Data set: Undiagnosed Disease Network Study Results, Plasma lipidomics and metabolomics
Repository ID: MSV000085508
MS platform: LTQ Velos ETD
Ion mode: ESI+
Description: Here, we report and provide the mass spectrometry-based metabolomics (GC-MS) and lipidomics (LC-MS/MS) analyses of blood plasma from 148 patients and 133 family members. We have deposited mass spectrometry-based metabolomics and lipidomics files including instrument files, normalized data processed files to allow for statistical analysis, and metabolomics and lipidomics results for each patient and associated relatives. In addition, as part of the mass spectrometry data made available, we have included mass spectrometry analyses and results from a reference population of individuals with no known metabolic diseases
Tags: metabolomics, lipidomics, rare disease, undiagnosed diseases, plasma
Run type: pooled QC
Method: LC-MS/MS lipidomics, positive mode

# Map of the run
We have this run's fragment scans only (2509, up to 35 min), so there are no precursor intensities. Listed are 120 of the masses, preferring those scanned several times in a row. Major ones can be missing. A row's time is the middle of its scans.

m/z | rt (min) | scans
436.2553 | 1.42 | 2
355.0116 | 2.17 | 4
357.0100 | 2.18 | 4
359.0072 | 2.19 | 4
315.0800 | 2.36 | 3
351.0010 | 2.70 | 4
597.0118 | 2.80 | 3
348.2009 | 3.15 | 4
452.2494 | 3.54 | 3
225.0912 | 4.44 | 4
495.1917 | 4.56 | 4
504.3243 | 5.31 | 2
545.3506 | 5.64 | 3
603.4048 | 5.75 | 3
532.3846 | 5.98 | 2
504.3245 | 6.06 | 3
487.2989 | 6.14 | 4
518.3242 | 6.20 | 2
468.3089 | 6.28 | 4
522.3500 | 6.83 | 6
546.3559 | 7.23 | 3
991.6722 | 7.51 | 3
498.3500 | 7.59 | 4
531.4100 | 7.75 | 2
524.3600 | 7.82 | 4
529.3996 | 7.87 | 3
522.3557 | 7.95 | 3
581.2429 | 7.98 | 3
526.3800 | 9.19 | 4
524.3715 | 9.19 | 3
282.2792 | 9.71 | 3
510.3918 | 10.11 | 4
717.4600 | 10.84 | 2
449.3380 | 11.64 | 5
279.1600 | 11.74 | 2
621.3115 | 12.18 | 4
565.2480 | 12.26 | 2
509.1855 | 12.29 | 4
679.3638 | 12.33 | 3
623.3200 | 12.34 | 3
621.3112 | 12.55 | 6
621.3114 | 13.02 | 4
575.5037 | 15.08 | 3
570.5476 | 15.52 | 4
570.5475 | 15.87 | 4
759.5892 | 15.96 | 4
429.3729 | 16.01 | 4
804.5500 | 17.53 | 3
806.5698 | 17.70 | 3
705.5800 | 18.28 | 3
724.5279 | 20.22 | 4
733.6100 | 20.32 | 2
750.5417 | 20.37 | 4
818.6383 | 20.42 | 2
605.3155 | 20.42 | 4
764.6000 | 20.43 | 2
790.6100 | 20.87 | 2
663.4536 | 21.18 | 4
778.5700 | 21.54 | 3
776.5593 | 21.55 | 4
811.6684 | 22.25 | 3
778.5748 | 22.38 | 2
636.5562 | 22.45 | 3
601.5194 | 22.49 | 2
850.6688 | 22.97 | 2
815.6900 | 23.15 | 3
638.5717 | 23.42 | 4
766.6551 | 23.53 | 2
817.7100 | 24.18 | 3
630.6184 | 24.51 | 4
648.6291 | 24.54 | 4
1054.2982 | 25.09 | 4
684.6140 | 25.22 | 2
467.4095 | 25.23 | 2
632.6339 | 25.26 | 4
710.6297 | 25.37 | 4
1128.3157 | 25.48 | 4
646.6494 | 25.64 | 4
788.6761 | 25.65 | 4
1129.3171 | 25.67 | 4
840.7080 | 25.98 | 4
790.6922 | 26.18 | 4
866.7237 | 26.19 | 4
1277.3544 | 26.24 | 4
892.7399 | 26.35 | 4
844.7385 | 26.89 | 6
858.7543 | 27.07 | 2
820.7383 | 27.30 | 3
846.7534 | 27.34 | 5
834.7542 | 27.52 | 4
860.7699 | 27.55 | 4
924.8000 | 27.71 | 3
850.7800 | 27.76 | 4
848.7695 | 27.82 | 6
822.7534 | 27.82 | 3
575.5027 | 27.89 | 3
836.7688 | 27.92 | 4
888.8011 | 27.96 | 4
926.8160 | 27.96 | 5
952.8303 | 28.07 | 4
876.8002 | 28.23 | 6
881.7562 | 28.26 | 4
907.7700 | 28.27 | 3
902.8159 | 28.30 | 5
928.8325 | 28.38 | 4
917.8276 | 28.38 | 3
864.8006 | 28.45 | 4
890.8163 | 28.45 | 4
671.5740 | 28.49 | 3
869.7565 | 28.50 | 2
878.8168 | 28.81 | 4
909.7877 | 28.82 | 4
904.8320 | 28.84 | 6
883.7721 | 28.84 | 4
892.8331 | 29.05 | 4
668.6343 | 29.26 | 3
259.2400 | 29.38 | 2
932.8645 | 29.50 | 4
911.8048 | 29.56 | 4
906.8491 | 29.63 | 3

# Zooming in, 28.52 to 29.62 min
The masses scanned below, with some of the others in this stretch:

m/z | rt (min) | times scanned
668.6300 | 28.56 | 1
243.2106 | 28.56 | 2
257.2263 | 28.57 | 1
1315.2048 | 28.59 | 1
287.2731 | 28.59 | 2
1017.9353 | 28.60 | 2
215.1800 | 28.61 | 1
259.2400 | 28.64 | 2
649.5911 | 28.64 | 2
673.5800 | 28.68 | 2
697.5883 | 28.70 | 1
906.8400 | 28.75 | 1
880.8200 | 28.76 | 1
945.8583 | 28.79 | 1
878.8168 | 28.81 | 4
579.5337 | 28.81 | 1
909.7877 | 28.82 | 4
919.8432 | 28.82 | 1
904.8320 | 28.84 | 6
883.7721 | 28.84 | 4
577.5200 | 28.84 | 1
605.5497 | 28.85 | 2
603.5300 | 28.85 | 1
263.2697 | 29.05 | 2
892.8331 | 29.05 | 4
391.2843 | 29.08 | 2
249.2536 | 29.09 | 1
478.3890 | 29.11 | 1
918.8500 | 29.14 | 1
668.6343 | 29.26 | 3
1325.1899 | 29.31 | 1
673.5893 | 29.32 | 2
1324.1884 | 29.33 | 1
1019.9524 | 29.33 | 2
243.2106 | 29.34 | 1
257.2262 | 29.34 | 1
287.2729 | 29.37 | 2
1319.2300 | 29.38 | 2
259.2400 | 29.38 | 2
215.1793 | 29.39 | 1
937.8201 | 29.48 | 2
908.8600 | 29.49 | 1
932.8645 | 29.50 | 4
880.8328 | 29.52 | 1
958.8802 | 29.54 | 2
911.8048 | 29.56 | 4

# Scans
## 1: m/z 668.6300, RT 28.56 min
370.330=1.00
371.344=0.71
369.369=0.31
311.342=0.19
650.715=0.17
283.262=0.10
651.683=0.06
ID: Best ion formula, uncertain: C45H82NO2+. A better scan would help confirm this. Some main peaks are unassigned, so the spectrum may be mixed.

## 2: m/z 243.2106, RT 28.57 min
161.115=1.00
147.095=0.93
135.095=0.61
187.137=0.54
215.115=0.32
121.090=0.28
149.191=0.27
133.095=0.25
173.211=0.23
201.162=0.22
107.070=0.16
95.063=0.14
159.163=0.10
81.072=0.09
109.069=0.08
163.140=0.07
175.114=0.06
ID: The ion is C18H27+. A better scan would help confirm this. Some main peaks are unassigned, so the spectrum may be mixed.

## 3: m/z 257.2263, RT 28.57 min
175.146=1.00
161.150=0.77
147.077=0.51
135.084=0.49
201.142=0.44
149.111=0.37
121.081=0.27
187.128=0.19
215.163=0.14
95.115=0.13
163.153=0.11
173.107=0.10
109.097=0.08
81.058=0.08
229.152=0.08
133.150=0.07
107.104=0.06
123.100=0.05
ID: The ion is C19H29+. A better scan would help confirm this. Some main peaks are unassigned, so the spectrum may be mixed.

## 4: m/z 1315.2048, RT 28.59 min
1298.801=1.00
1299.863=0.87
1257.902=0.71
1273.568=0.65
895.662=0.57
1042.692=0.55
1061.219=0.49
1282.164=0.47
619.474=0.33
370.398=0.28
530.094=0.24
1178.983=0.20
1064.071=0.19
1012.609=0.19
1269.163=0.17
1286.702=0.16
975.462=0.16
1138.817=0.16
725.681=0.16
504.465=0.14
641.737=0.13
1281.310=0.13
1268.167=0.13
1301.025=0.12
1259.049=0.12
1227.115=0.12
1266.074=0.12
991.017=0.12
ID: The ion is C90H156NO4+. This ion alone may not settle the call. Some main peaks are unassigned, so the spectrum may be mixed.

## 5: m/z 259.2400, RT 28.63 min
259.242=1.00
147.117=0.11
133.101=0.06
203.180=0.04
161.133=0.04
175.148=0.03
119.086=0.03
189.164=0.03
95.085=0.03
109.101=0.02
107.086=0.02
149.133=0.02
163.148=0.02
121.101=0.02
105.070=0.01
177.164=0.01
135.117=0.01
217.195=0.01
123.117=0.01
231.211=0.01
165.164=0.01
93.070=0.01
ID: Small ions: 123.117 C9H15+, 109.101 C8H13+, 105.070 C8H9+, 95.085 C7H11+.

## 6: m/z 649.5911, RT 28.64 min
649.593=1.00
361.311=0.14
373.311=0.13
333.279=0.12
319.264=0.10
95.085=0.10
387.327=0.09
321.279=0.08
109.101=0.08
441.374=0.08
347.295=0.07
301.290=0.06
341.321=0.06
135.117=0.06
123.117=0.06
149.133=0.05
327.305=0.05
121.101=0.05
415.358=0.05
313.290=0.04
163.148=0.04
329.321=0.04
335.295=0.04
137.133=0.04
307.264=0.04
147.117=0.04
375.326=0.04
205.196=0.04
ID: Tentatively the lipid CE 18:2 (C45H76O2, [M+H]+).
Annotated peaks: 95.085 = C7H11+; 109.101 = C8H13+; 121.101 = C9H13+; 123.117 = C9H15+; 135.117 = C10H15+; 137.133 = C10H17+; 147.117 = C11H15+; 149.133 = C11H17+; 163.148 = C12H19+; 205.196 = C15H25+; 301.290 = C22H37+; 307.264 = C20H35O2+; 313.290 = C23H37+; 319.264 = C21H35O2+; 321.279 = C21H37O2+; 327.305 = C24H39+; 329.321 = C24H41+; 333.279 = C22H37O2+; 335.295 = C22H39O2+; 341.321 = C25H41+; 347.295 = C23H39O2+; 361.311 = C24H41O2+; 373.311 = C25H41O2+; 375.326 = C25H43O2+; 387.327 = C26H43O2+; 415.358 = C28H47O2+; 441.374 = C30H49O2+; 649.593 = precursor

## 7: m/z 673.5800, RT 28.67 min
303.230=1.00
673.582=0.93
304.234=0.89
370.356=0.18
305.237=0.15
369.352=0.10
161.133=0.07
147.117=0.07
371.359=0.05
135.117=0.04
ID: Tentatively the lipid CE 18:2 (C45H76O2, [M+Na]+). The selected precursor is its M+2 isotope peak.

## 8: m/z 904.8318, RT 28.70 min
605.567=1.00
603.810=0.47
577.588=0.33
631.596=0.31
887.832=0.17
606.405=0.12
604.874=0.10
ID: Best ion formula, uncertain: C57H110NO6+.

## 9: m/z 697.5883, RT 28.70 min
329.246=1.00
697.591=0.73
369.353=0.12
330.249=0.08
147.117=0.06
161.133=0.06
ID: C47H78NaO2+; most likely C47H78O2 as [M+Na]+. No structure assigned.
Annotated peaks: 147.117 = C11H15+; 161.133 = C12H17+; 329.246 = C20H34NaO2+; 369.353 = C27H45+; 697.591 = precursor

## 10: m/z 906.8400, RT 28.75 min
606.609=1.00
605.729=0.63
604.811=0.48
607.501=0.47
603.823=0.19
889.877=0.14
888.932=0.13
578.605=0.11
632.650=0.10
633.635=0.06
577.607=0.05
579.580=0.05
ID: Best ion formula, uncertain: C57H110NO6+. The selected precursor is its M+2 isotope peak.

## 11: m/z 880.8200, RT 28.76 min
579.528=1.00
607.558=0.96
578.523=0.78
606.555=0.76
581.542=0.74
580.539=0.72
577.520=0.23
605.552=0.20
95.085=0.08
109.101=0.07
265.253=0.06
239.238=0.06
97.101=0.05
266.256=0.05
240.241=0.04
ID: The ion is C55H108NO6+. The selected precursor is its M+2 isotope peak.

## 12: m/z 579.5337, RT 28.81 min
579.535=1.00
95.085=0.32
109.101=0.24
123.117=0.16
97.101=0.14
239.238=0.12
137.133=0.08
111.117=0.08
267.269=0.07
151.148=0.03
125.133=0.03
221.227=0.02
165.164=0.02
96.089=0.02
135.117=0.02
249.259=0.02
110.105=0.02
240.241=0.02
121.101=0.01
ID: Best ion formula, uncertain: C37H71O4+.
Annotated peaks: 95.085 = C7H11+; 97.101 = C7H13+; 109.101 = C8H13+; 111.117 = C8H15+; 121.101 = C9H13+; 123.117 = C9H15+; 125.133 = C9H17+; 135.117 = C10H15+; 137.133 = C10H17+; 151.148 = C11H19+; 165.164 = C12H21+; 221.227 = C16H29+; 239.238 = C16H31O+; 249.259 = C18H33+; 267.269 = C18H35O+; 579.535 = precursor

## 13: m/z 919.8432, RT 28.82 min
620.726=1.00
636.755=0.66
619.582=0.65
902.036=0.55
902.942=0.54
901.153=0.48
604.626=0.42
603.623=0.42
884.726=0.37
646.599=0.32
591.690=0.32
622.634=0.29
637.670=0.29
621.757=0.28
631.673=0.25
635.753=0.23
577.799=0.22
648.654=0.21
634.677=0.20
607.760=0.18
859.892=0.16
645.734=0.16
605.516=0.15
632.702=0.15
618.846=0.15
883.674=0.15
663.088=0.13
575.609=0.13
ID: Best ion formula, uncertain: C57H111N2O6+. This ion alone may not settle the call.

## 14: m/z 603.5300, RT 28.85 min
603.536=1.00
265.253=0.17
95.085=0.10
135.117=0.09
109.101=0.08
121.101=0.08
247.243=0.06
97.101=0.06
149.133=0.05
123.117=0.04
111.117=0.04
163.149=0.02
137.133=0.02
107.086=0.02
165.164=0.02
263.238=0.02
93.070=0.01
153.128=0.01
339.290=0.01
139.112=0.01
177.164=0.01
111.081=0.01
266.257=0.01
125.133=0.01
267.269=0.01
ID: Small ions: 165.164 C12H21+, 163.149 C12H19+, 153.128 C10H17O+, 149.133 C11H17+, 139.112 C9H15O+, 137.133 C10H17+, 135.117 C10H15+, 123.117 C9H15+, 121.101 C9H13+, 111.117 C8H15+, 111.081 C7H11O+, 109.101 C8H13+, 107.086 C8H11+, 97.101 C7H13+, 95.085 C7H11+, 93.070 C7H9+.

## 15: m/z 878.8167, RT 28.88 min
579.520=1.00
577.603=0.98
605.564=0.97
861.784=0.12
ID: The ion is C55H108NO6+. A better scan would help confirm this.

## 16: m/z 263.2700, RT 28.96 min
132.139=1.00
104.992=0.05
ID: Best ion formula, uncertain: C14H35N2O2+.
Annotated peaks: 132.139 = C7H18NO+

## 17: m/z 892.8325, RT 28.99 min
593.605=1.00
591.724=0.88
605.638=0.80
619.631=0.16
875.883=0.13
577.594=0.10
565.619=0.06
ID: Best ion formula, uncertain: C56H110NO6+. A better scan would help confirm this.

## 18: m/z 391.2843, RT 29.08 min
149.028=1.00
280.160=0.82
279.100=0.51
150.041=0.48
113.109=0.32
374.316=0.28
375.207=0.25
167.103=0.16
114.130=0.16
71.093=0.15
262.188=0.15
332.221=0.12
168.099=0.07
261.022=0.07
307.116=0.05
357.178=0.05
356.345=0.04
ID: Best ion formula, uncertain: C24H39O4+. Some main peaks are unassigned, so the spectrum may be mixed.

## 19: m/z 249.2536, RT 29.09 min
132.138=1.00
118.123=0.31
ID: Small ions: 132.138 C7H18NO+, 118.123 C6H16NO+.

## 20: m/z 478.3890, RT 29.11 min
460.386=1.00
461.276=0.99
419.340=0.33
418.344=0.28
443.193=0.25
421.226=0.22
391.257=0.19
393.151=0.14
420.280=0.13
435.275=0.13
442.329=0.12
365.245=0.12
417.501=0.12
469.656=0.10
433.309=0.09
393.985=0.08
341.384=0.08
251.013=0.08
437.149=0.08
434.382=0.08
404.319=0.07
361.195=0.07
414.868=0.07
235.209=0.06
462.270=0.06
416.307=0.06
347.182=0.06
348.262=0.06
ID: Best ion formula, uncertain: C29H52NO4+.

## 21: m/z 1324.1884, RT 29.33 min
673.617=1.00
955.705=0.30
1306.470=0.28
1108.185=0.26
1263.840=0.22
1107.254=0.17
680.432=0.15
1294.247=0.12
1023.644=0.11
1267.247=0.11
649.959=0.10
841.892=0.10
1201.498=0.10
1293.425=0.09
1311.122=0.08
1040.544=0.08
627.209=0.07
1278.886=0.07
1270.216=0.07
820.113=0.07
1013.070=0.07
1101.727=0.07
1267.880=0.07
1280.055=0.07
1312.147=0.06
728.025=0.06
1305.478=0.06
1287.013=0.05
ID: Best ion formula, uncertain: C90H156NaO4+. This ion alone may not settle the call.

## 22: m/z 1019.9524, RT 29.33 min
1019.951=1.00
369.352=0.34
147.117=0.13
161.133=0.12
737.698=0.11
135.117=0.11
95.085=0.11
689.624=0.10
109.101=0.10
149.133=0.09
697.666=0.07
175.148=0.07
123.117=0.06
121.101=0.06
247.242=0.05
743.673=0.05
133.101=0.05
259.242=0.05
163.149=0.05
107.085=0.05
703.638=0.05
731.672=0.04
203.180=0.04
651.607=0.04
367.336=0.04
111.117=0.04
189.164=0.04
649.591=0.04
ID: C72H123O2+; most likely C72H122O2 as [M+H]+. No structure assigned. A better scan would help confirm this.
Annotated peaks: 95.085 = C7H11+; 107.085 = C8H11+; 109.101 = C8H13+; 111.117 = C8H15+; 121.101 = C9H13+; 123.117 = C9H15+; 133.101 = C10H13+; 135.117 = C10H15+; 147.117 = C11H15+; 149.133 = C11H17+; 161.133 = C12H17+; 163.149 = C12H19+; 175.148 = C13H19+; 189.164 = C14H21+; 203.180 = C15H23+; 247.242 = C18H31+; 259.242 = C19H31+; 367.336 = C27H43+; 369.352 = C27H45+; 649.591 = C45H77O2+; 651.607 = C45H79O2+; 689.624 = C48H81O2+; 697.666 = C51H85+; 703.638 = C49H83O2+; 731.672 = C51H87O2+; 737.698 = C54H89+; 743.673 = C52H87O2+; 1019.951 = precursor
Chance of each structure for C72H122O2 [M+H]+: CC(C)CCCC(C)C1CCC2C3CC=C4CC(CCCCCCCCC=CCCCCCCCC(=O)OC5CCC6(C)C(=CCC7C6CCC6(C)C(C(C)CCCC(C)C)CCC76)C5)CCC4(C)C3CCC12C (25%); something else (75%)

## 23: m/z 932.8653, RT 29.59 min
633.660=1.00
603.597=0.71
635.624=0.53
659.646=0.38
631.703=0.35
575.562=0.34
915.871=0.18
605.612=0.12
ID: Best ion formula, uncertain: C59H114NO6+. A better scan would help confirm this.

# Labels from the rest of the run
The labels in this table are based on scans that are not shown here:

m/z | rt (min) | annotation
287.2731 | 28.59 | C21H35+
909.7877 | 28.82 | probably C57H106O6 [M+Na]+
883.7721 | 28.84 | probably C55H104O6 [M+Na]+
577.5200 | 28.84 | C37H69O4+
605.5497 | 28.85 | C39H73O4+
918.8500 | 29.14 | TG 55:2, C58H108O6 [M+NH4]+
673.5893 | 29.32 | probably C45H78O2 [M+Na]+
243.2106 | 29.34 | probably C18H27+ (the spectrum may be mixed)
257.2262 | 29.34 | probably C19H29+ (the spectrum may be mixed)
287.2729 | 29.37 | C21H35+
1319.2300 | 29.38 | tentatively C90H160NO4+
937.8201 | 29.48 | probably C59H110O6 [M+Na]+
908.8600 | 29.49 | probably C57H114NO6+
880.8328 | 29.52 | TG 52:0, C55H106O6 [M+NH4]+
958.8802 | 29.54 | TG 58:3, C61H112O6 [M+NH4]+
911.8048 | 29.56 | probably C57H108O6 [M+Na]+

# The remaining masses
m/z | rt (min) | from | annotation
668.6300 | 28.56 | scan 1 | tentatively C45H82NO2+ (the spectrum may be mixed)
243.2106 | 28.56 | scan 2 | probably C18H27+ (the spectrum may be mixed)
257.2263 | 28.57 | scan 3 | probably C19H29+ (the spectrum may be mixed)
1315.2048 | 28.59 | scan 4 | probably C90H156NO4+ (the spectrum may be mixed)
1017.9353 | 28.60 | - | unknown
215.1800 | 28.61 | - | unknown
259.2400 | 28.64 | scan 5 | unknown
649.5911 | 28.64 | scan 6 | tentatively CE 18:2, C45H76O2 [M+H]+
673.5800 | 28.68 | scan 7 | perhaps an isotope peak of C45H76NaO2+
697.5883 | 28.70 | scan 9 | probably C47H78O2 [M+Na]+
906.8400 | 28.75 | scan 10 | perhaps an isotope peak of C57H110NO6+
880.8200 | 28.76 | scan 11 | perhaps an isotope peak of C55H108NO6+
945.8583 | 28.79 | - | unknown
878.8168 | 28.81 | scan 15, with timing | probably [M+NH4]+ of the molecule that gives 883.7721 (C55H104O6)
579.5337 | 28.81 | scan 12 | tentatively C37H71O4+
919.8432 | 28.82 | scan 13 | tentatively C57H111N2O6+
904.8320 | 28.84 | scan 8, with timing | probably [M+NH4]+ of the molecule that gives 909.7877 (C57H106O6)
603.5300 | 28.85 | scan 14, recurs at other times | unknown (perhaps background, or a peak's tail)
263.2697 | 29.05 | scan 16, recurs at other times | tentatively C14H35N2O2+ (perhaps background, or a peak's tail)
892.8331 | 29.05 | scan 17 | tentatively C56H110NO6+
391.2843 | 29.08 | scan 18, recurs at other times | tentatively C24H39O4+ (the spectrum may be mixed) (perhaps background, or a peak's tail)
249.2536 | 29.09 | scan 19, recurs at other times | unknown (perhaps background, or a peak's tail)
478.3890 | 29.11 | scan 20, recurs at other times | tentatively C29H52NO4+ (perhaps background, or a peak's tail)
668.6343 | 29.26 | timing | probably [M+NH4]+ of the molecule that gives 673.5893 (C45H78O2)
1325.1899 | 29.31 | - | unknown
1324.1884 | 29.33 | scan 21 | tentatively C90H156NaO4+
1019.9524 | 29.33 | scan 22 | probably C72H122O2 [M+H]+
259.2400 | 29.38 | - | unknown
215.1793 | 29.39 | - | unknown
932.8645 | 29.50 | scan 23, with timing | probably [M+NH4]+ of the molecule that gives 937.8201 (C59H110O6)

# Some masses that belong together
- At 28.82 min, 2 masses probably come from one molecule, C57H106O6: 909.7877 [M+Na]+ and 904.8320 [M+NH4]+.
- At 28.84 min, 2 masses probably come from one molecule, C55H104O6: 883.7721 [M+Na]+ and 878.8168 [M+NH4]+.
- At 29.32 min, 2 masses probably come from one molecule, C45H78O2: 673.5893 [M+Na]+ and 668.6343 [M+NH4]+.
- At 29.48 min, 2 masses probably come from one molecule, C59H110O6: 937.8201 [M+Na]+ and 932.8645 [M+NH4]+.